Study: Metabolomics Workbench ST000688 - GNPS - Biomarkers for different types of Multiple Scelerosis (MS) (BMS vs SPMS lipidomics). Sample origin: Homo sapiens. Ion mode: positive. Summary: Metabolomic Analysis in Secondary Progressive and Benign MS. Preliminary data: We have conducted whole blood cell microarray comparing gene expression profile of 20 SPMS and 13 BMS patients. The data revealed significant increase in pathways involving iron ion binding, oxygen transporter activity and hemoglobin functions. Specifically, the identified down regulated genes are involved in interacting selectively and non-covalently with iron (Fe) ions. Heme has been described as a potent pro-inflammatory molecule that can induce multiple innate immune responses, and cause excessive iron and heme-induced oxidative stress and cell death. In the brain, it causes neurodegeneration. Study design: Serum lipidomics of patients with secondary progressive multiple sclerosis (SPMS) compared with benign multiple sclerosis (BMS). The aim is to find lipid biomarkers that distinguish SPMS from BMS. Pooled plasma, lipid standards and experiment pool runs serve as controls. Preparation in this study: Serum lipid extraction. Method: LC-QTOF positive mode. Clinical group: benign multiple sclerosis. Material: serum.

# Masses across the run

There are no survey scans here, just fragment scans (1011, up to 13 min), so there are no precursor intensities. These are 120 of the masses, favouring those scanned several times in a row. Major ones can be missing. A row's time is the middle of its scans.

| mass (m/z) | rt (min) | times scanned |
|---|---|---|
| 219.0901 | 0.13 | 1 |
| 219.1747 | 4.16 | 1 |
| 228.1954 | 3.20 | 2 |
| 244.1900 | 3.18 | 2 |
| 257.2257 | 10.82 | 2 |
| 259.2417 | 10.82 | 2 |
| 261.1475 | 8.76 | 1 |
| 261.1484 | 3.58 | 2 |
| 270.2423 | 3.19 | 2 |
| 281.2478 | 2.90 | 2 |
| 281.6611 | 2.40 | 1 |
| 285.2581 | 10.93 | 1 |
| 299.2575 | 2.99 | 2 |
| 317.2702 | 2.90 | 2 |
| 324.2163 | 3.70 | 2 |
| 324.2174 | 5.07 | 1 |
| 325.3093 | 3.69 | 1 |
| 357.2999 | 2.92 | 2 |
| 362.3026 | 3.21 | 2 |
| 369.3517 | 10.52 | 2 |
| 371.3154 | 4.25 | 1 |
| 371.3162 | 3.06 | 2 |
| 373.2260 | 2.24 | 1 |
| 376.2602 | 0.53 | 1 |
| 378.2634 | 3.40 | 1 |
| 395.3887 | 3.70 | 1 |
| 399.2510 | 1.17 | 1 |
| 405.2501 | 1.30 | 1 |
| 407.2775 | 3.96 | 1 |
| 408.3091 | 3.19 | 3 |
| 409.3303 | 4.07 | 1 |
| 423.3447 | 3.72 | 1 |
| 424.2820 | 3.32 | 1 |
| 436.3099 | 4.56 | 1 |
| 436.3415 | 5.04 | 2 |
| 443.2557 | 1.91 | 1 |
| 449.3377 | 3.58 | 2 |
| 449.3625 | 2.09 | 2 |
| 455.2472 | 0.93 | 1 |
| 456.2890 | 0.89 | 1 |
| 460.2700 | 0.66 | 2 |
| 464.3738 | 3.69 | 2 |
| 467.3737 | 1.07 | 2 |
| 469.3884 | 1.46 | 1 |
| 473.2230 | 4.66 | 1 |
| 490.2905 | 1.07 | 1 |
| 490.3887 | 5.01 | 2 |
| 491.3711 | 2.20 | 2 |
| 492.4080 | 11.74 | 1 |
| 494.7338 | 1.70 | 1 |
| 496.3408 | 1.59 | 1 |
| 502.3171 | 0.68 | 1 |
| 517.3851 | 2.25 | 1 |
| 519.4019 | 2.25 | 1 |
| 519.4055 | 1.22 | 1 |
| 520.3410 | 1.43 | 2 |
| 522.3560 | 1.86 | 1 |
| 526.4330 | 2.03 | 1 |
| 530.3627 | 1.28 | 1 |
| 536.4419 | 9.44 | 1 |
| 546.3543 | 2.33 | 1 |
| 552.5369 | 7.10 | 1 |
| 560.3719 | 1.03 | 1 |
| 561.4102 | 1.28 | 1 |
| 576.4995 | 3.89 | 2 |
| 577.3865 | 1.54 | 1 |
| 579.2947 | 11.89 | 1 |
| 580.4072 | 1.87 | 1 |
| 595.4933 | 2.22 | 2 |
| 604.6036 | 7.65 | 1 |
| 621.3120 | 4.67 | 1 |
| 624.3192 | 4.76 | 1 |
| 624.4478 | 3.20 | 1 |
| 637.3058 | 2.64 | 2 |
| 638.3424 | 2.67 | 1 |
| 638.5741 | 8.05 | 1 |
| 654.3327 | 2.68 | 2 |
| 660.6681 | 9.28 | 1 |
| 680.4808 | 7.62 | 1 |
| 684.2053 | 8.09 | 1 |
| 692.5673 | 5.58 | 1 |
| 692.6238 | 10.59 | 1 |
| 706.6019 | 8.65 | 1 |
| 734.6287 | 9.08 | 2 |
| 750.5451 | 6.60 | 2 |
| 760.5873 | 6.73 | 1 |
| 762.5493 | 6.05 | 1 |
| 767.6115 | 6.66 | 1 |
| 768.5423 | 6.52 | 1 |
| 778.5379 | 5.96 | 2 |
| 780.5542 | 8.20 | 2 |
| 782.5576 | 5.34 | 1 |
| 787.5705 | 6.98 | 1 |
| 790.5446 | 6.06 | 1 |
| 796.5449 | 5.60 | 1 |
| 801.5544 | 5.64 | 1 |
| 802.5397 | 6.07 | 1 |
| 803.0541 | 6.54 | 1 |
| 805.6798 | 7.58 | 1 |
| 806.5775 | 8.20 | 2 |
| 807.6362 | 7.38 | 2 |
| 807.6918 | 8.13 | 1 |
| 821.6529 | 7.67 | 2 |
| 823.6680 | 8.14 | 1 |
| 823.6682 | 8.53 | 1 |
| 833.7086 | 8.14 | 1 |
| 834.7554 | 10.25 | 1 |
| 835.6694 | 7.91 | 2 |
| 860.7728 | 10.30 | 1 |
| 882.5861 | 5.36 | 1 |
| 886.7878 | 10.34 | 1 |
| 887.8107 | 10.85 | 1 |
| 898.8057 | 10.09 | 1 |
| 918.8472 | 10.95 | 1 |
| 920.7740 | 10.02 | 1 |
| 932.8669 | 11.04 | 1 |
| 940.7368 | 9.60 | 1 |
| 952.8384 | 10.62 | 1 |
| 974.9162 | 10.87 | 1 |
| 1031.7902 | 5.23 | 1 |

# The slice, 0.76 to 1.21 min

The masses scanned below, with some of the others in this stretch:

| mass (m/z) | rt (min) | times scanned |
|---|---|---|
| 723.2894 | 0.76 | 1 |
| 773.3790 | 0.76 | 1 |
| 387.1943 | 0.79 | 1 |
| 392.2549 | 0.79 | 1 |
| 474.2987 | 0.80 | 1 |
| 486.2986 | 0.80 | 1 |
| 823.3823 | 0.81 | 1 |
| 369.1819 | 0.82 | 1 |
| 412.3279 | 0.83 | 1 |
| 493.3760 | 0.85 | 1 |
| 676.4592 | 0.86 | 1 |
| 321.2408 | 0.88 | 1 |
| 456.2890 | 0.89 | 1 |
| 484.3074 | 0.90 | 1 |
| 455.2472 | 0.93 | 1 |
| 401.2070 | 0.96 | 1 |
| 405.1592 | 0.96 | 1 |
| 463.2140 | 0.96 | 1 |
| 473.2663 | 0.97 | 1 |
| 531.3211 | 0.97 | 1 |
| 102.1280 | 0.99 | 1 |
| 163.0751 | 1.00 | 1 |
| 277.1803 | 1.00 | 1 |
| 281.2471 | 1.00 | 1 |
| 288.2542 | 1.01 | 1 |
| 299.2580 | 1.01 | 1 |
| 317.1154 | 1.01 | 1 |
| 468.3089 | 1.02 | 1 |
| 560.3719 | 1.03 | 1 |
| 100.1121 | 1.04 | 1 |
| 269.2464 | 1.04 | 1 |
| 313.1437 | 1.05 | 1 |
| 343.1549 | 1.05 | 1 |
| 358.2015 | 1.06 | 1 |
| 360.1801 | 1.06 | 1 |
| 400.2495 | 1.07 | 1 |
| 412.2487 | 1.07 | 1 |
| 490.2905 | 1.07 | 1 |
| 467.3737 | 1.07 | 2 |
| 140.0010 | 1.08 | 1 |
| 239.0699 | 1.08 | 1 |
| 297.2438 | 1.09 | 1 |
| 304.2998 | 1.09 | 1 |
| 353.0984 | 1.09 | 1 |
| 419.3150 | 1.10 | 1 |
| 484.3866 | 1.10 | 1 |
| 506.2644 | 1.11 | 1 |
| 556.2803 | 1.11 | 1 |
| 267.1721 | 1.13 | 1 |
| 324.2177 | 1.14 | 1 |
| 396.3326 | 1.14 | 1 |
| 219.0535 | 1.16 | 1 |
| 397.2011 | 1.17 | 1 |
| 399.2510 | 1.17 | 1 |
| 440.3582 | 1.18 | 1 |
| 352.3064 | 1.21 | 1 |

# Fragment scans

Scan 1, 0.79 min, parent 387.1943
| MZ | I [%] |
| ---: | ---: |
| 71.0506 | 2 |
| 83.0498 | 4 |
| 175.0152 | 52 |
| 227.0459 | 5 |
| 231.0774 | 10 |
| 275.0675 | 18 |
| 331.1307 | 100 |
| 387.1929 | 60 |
Tentative composition C21H27N2O5+. This scan alone may not settle the call.

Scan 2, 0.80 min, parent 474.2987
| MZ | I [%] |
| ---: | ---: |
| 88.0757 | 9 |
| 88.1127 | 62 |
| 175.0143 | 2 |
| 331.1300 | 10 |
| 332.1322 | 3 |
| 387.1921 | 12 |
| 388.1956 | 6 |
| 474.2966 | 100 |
Tentative formulas, best first: C24H45NO6P+, score 0.47. Small ions: 88.1127 C5H14N+, 88.0757 C4H10NO+.

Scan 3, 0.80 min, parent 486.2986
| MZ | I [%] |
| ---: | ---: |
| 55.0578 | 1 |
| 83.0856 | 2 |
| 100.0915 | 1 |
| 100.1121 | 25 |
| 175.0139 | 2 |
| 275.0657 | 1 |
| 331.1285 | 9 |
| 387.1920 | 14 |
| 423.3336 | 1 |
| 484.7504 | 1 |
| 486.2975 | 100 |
Tentative formulas, best first: C25H45NO6P+, score 0.47. Small ions: 100.1121 C6H14N+, 83.0856 C6H11+.

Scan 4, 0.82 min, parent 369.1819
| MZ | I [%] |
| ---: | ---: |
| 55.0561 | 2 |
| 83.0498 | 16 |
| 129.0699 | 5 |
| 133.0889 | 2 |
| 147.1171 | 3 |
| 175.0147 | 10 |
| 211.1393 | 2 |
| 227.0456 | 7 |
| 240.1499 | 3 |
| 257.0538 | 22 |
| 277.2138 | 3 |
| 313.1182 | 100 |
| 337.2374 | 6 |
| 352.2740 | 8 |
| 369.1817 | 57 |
Tentative composition C21H25N2O4+. (p = 0.73).
Peak formulas, by exact mass: 369.1817 C21H25N2O4+ precursor | 313.1182 C17H17N2O4+ | 257.0538 C13H9N2O4+ | 227.0456 C12H7N2O3+ | 129.0699 C10H9+ | 83.0498 C5H7O+

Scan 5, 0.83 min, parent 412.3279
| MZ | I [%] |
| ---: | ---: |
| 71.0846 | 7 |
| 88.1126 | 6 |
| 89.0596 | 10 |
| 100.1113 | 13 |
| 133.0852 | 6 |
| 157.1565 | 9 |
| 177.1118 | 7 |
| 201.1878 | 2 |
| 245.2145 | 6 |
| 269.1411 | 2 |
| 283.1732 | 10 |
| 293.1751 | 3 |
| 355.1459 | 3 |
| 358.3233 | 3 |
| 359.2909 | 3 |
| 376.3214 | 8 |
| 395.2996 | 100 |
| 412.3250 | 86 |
Tentatively CCCCCCCCOCCOCCOCCOCCOCCOCCO (C20H42O7, [M+NH4]+). (p = 0.55). Likely class: Organooxygen compounds.
Peak formulas, by exact mass: 412.3250 C20H46NO7+ precursor | 395.2996 C20H43O7+ | 283.1732 C12H27O7+ | 177.1118 C8H17O4+ | 133.0852 C6H13O3+ | 89.0596 C4H9O2+ | 71.0846 C5H11+
Possible structures for C20H42O7 [M+NH4]+ (probability): 0.55 CCCCCCCCOCCOCCOCCOCCOCCOCCO | 0.45 not listed

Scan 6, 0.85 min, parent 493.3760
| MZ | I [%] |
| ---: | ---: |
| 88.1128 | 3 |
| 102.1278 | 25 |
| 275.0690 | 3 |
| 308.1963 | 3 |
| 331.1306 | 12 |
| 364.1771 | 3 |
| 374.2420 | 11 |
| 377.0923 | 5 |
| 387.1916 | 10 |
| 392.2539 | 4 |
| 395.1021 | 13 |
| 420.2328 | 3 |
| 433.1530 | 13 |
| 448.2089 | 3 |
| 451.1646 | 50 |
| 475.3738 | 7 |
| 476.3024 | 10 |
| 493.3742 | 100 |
Small ions: 102.1278 C6H16N+, 88.1128 C5H14N+.

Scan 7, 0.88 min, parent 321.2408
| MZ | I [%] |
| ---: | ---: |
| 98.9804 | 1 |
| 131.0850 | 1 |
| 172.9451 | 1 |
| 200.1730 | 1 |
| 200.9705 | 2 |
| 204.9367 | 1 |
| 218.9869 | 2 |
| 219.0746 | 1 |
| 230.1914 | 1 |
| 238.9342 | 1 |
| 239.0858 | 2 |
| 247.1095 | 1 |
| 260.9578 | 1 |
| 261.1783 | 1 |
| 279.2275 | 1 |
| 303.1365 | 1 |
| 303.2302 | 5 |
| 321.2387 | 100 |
Precursor loses H2O to 303.2302, C2H2O to 279.2275. Small ions: 131.0850 C10H11+.

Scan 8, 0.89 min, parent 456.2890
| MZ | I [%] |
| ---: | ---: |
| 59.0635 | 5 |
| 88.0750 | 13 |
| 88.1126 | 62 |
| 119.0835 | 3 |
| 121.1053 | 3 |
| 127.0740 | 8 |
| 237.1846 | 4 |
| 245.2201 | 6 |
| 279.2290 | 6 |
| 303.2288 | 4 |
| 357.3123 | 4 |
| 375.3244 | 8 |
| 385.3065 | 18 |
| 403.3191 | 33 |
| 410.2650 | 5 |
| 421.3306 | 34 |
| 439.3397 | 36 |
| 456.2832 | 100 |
Small ions: 88.1126 C5H14N+, 88.0750 C4H10NO+.

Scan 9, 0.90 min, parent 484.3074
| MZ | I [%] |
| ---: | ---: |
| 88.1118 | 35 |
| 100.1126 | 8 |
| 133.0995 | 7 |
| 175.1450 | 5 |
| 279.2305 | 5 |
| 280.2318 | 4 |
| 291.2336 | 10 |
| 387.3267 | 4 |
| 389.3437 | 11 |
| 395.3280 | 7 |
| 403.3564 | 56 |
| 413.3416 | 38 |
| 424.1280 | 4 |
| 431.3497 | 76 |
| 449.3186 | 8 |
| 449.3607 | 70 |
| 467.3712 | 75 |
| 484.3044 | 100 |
Small ions: 100.1126 C6H14N+, 88.1118 C5H14N+.

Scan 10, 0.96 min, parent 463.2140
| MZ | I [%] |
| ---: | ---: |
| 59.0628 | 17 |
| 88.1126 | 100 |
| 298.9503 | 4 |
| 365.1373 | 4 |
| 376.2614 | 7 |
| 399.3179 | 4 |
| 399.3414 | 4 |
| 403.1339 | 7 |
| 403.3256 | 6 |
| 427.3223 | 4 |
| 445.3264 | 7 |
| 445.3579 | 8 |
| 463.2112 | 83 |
Tentative formulas, best first: C24H32KN4O3+, score 0.43. Small ions: 88.1126 C5H14N+.

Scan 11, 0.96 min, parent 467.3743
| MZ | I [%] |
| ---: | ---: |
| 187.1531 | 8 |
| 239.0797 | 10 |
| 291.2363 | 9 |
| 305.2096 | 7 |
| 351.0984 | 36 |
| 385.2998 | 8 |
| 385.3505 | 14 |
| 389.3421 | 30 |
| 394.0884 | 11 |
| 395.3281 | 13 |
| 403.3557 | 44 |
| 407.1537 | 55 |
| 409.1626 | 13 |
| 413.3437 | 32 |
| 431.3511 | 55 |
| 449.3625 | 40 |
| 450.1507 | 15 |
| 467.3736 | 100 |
Tentative composition C28H51O5+.

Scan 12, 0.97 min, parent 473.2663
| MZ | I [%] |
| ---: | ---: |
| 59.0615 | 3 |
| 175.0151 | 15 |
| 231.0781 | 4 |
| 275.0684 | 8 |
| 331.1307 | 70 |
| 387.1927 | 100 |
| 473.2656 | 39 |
Composition C22H43NaO7P+; not identified further. This ion alone may not settle the call.

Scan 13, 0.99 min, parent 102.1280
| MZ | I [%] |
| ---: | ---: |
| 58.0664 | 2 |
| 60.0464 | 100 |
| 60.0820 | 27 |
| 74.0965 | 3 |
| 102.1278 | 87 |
Tentative composition C6H16N+.

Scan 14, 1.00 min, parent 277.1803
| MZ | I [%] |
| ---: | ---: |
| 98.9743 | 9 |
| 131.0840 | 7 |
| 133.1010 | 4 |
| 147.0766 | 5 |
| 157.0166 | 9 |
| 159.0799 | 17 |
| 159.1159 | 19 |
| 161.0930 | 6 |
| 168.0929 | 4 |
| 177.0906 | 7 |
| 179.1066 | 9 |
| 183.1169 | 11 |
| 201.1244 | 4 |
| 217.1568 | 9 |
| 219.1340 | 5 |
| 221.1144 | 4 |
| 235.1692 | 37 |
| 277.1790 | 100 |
Ion C17H25O3+, likely [M+H]+ of C17H24O3; structure open. (p = 0.75).
Peak formulas, by exact mass: 277.1790 C17H25O3+ precursor | 235.1692 C15H23O2+ | 217.1568 C15H21O+ | 183.1169 C14H15+ | 179.1066 C11H15O2+ | 177.0906 C11H13O2+ | 159.1159 C12H15+ | 159.0799 C11H11O+ | 133.1010 C10H13+ | 131.0840 C10H11+

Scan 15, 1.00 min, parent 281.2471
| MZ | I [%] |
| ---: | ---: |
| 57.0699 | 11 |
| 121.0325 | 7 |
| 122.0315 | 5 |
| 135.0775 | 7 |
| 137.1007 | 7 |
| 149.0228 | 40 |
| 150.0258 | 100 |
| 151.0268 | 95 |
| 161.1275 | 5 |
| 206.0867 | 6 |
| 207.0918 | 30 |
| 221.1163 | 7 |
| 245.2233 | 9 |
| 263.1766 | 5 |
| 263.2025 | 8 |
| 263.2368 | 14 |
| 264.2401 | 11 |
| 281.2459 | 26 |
Tentative composition C18H33O2+. This ion alone may not settle the call. Some main peaks are unassigned, so the spectrum may be mixed.

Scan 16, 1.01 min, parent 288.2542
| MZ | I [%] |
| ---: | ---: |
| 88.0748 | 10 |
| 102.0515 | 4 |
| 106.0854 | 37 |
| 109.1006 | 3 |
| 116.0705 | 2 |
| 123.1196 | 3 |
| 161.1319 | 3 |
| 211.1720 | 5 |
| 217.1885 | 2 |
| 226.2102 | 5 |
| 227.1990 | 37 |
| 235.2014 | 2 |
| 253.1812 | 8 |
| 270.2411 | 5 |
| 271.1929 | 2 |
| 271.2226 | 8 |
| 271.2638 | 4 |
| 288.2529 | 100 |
Tentatively Lauryl diethanolamide, CCCCCCCCCCCC(=O)N(CCO)CCO or a related isomer (C16H33NO3, [M+H]+). This scan alone may not settle the call. (p = 0.58).
Peak formulas, by exact mass: 288.2529 C16H34NO3+ precursor | 270.2411 C16H32NO2+ | 227.1990 C14H27O2+ | 116.0705 C5H10NO2+ | 109.1006 C8H13+ | 106.0854 C4H12NO2+ | 88.0748 C4H10NO+

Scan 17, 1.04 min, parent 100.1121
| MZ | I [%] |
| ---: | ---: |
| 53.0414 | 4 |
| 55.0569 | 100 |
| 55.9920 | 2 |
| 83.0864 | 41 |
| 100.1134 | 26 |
Composition C6H14N+; not identified further. This scan alone may not settle the call. Some main peaks are unassigned, so the spectrum may be mixed.

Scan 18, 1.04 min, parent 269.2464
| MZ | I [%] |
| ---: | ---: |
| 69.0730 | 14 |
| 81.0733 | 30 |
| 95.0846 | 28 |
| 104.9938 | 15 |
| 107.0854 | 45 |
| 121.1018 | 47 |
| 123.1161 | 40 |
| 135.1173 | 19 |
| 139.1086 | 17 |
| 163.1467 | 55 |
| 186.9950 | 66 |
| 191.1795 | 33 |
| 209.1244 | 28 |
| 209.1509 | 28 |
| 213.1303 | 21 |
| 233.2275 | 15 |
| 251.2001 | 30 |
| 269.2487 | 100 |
Small ions: 123.1161 C9H15+.

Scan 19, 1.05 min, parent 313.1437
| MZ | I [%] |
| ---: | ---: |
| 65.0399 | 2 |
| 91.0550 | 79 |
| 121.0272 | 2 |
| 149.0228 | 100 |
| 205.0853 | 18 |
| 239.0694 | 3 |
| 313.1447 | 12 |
Tentatively Benzyl butyl phthalate, CCCCOC(=O)c1ccccc1C(=O)OCc1ccccc1 or a related isomer (C19H20O4, [M+H]+). (p = 0.58). Likely class: Benzene and substituted derivatives.
Peak formulas, by exact mass: 313.1447 C19H21O4+ precursor | 205.0853 C12H13O3+ | 149.0228 C8H5O3+ | 91.0550 C7H7+

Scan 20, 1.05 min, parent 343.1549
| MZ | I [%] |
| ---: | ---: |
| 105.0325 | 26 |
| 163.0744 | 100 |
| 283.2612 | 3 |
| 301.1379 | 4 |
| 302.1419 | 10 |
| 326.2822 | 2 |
Tentatively Di(propylene glycol) dibenzoate, CC(COCC(C)OC(=O)c1ccccc1)OC(=O)c1ccccc1 (C20H22O5, [M+H]+). (p = 0.68). Likely class: Benzene and substituted derivatives.
Peak formulas, by exact mass: 163.0744 C10H11O2+ | 105.0325 C7H5O+
Possible structures for C20H22O5 [M+H]+ (probability): 0.68 Di(propylene glycol) dibenzoate, CC(COCC(C)OC(=O)c1ccccc1)OC(=O)c1ccccc1 | 0.09 2-(2-benzoyloxypropoxy)propyl benzoate, CC(COC(=O)c1ccccc1)OCC(C)OC(=O)c1ccccc1 | 0.08 3-(3-benzoyloxypropoxy)propyl benzoate, O=C(OCCCOCCCOC(=O)c1ccccc1)c1ccccc1 | 0.08 2-(1-benzoyloxypropan-2-yloxy)propyl benzoate, CC(COC(=O)c1ccccc1)OC(C)COC(=O)c1ccccc1 | 0.07 not listed

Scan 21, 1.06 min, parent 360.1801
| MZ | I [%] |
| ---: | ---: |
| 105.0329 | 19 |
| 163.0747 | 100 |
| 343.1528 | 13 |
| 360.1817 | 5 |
Comes out with scan 20, and together they fit one molecule, C20H22O5, as [M+H]+ there and [M+NH4]+ here. Tentatively Di(propylene glycol) dibenzoate, CC(COCC(C)OC(=O)c1ccccc1)OC(=O)c1ccccc1 (C20H22O5, [M+NH4]+). (p = 0.62). Likely class: Benzene and substituted derivatives.
Peak formulas, by exact mass: 360.1817 C20H26NO5+ precursor | 343.1528 C20H23O5+ | 163.0747 C10H11O2+ | 105.0329 C7H5O+
Possible structures for C20H22O5 [M+NH4]+ (probability): 0.62 Di(propylene glycol) dibenzoate, CC(COCC(C)OC(=O)c1ccccc1)OC(=O)c1ccccc1 | 0.14 2-(2-benzoyloxypropoxy)propyl benzoate, CC(COC(=O)c1ccccc1)OCC(C)OC(=O)c1ccccc1 | 0.06 2-(1-benzoyloxypropan-2-yloxy)propyl benzoate, CC(COC(=O)c1ccccc1)OC(C)COC(=O)c1ccccc1 | 0.04 3-(3-benzoyloxypropoxy)propyl benzoate, O=C(OCCCOCCCOC(=O)c1ccccc1)c1ccccc1 | 0.14 not listed

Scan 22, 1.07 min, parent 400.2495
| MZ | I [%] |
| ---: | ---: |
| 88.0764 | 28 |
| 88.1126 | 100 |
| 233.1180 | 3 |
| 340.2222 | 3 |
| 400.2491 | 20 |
Tentative formulas, best first: C24H34NO4+, score 0.82. The first would be C24H33NO4 as [M+H]+. Under C24H34NO4+: assigned ions: 88.1126 C5H14N+, 88.0764 C4H10NO+.

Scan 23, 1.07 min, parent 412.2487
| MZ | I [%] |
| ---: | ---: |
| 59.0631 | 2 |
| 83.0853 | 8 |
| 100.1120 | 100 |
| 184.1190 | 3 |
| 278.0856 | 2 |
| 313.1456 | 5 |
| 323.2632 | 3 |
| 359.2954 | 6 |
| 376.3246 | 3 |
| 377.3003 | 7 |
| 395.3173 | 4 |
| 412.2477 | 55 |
Tentative formulas, best first: C25H34NO4+, score 0.49. Small ions: 100.1120 C6H14N+, 83.0853 C6H11+.

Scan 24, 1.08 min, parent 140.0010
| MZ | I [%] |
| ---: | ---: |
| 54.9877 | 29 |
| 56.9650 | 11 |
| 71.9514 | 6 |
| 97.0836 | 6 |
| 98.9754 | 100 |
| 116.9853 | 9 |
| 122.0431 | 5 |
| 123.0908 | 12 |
Likely inorganic or metal-containing ion. (p = 0.80)

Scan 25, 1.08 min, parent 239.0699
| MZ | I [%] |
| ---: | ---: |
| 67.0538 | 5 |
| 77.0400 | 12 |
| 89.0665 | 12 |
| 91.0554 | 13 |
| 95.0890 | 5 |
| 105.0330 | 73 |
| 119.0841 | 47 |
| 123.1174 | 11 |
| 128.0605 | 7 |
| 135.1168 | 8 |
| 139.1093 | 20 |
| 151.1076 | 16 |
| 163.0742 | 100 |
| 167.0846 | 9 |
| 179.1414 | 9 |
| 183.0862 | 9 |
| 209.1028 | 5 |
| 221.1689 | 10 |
Composition C15H11O3+; not identified further. This scan alone may not settle the call.

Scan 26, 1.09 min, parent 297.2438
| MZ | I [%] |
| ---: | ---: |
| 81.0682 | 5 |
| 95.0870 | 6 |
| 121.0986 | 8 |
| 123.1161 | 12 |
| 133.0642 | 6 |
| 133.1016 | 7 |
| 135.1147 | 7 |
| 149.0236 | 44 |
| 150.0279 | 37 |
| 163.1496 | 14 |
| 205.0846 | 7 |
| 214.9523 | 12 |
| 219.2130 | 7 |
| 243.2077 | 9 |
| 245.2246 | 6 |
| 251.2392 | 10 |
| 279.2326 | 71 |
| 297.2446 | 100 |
Precursor loses H2O to 279.2326. Small ions: 123.1161 C9H15+.

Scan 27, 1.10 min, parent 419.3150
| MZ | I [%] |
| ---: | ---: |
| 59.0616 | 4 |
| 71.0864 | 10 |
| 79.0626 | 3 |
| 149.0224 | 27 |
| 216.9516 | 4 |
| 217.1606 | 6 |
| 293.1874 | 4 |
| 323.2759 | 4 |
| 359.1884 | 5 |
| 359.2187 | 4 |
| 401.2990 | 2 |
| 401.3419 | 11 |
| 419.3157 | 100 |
Composition C26H43O4+; not identified further. This scan alone may not settle the call.

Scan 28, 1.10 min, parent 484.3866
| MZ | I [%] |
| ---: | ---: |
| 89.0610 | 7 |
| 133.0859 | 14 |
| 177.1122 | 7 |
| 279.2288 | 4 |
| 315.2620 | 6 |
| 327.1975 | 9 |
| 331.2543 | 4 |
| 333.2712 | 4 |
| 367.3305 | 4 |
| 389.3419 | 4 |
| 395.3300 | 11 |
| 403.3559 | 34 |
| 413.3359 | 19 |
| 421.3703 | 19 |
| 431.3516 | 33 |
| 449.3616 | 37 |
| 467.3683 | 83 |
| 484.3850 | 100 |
Tentative composition C24H54NO8+. The call may need more than this one scan.

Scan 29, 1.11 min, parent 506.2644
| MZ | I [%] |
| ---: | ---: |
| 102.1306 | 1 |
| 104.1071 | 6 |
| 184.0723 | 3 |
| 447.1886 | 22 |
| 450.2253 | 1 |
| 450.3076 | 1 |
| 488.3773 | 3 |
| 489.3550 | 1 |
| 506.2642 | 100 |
Probably LPC 14:0, C22H46NO7P, as [M+K]+. (p = 0.89).
Peak formulas, by exact mass: 506.2642 C22H46KNO7P+ precursor | 447.1886 C19H37KO7P+ | 104.1071 C5H14NO+

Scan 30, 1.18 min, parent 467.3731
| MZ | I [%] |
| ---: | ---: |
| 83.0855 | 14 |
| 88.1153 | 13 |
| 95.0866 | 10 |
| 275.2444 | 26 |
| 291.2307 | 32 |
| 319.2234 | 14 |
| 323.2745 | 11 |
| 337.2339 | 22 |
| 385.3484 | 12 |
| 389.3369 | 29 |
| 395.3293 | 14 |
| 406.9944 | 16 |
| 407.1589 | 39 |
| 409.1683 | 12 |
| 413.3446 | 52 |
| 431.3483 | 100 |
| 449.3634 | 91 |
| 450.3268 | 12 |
Tentative composition C28H51O5+. (p = 0.80).
Peak formulas, by exact mass: 449.3634 C28H49O4+ | 431.3483 C28H47O3+ | 395.3293 C28H43O+ | 337.2339 C20H33O4+ | 291.2307 C19H31O2+ | 83.0855 C6H11+

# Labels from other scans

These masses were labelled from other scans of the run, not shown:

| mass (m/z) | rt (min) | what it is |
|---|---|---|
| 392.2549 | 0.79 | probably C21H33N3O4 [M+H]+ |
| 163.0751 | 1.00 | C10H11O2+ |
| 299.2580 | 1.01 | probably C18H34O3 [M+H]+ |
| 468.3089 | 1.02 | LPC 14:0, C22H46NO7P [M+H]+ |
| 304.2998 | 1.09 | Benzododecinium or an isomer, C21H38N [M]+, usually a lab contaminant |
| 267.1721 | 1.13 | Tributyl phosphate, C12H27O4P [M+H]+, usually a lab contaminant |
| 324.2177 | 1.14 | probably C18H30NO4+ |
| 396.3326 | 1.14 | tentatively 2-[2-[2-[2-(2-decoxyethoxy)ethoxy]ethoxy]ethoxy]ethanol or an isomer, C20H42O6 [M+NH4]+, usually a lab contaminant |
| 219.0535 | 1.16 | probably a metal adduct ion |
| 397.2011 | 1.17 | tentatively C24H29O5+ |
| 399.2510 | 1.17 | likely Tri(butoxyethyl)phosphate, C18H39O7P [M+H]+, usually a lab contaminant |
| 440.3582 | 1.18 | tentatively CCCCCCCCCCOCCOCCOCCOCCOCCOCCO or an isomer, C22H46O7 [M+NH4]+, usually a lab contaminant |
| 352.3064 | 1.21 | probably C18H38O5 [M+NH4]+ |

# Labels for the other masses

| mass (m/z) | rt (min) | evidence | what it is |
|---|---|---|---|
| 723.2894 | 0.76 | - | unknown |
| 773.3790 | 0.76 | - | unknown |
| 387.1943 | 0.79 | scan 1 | tentatively C21H27N2O5+ |
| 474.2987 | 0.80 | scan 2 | unknown |
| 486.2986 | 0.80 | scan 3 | unknown |
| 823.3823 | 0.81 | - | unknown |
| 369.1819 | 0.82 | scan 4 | tentatively C21H25N2O4+ |
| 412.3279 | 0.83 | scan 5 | tentatively CCCCCCCCOCCOCCOCCOCCOCCOCCO, C20H42O7 [M+NH4]+, usually a lab contaminant |
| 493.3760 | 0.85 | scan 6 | unknown |
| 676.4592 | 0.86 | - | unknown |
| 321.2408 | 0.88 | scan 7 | unknown |
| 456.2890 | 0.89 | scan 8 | unknown |
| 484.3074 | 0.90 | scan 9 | unknown |
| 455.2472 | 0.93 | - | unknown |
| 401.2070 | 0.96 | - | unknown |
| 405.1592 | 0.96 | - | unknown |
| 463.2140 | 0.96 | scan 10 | unknown |
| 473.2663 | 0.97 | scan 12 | probably C22H43NaO7P+ |
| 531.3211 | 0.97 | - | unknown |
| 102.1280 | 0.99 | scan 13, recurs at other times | tentatively C6H16N+ (perhaps background, or a peak's tail) |
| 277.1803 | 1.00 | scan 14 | probably C17H24O3 [M+H]+ |
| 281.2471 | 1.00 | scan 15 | tentatively C18H33O2+ (the spectrum may be mixed) |
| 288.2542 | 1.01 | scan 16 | tentatively Lauryl diethanolamide or an isomer, C16H33NO3 [M+H]+, usually a lab contaminant |
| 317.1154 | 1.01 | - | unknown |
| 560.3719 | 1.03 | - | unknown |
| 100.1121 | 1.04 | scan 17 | probably C6H14N+ (the spectrum may be mixed) |
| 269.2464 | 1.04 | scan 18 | unknown |
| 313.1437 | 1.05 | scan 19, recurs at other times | tentatively Benzyl butyl phthalate or an isomer, C19H20O4 [M+H]+, usually a lab contaminant (perhaps background, or a peak's tail) |
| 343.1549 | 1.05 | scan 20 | tentatively Di(propylene glycol) dibenzoate, C20H22O5 [M+H]+, usually a lab contaminant |
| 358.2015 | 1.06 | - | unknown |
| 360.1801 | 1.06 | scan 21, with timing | probably [M+NH4]+ of the molecule that gives 343.1549 (tentatively Di(propylene glycol) dibenzoate), usually a lab contaminant |
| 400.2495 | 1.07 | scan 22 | unknown |
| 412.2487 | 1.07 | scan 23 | unknown |
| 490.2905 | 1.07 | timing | probably [M+Na]+ of the molecule that gives 506.2644 (likely LPC 14:0) |
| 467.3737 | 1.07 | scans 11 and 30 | tentatively C28H51O5+ |
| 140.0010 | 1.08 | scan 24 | probably an inorganic or metal-containing ion |
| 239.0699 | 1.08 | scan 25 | probably C15H11O3+ |
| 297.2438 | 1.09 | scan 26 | unknown |
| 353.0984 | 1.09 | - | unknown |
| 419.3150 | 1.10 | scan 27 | probably C26H43O4+ |
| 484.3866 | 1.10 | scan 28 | tentatively C24H54NO8+ |
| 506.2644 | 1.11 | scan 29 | likely LPC 14:0, C22H46NO7P [M+K]+ |
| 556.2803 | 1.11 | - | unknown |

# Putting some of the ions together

- At 1.05 min, 2 masses probably come from one molecule, tentatively Di(propylene glycol) dibenzoate (C20H22O5), usually a lab contaminant: 343.1549 [M+H]+ and 360.1801 [M+NH4]+.
- At 1.11 min, 2 masses probably come from one molecule, likely LPC 14:0 (C22H46NO7P): 506.2644 [M+K]+ and 490.2905 [M+Na]+.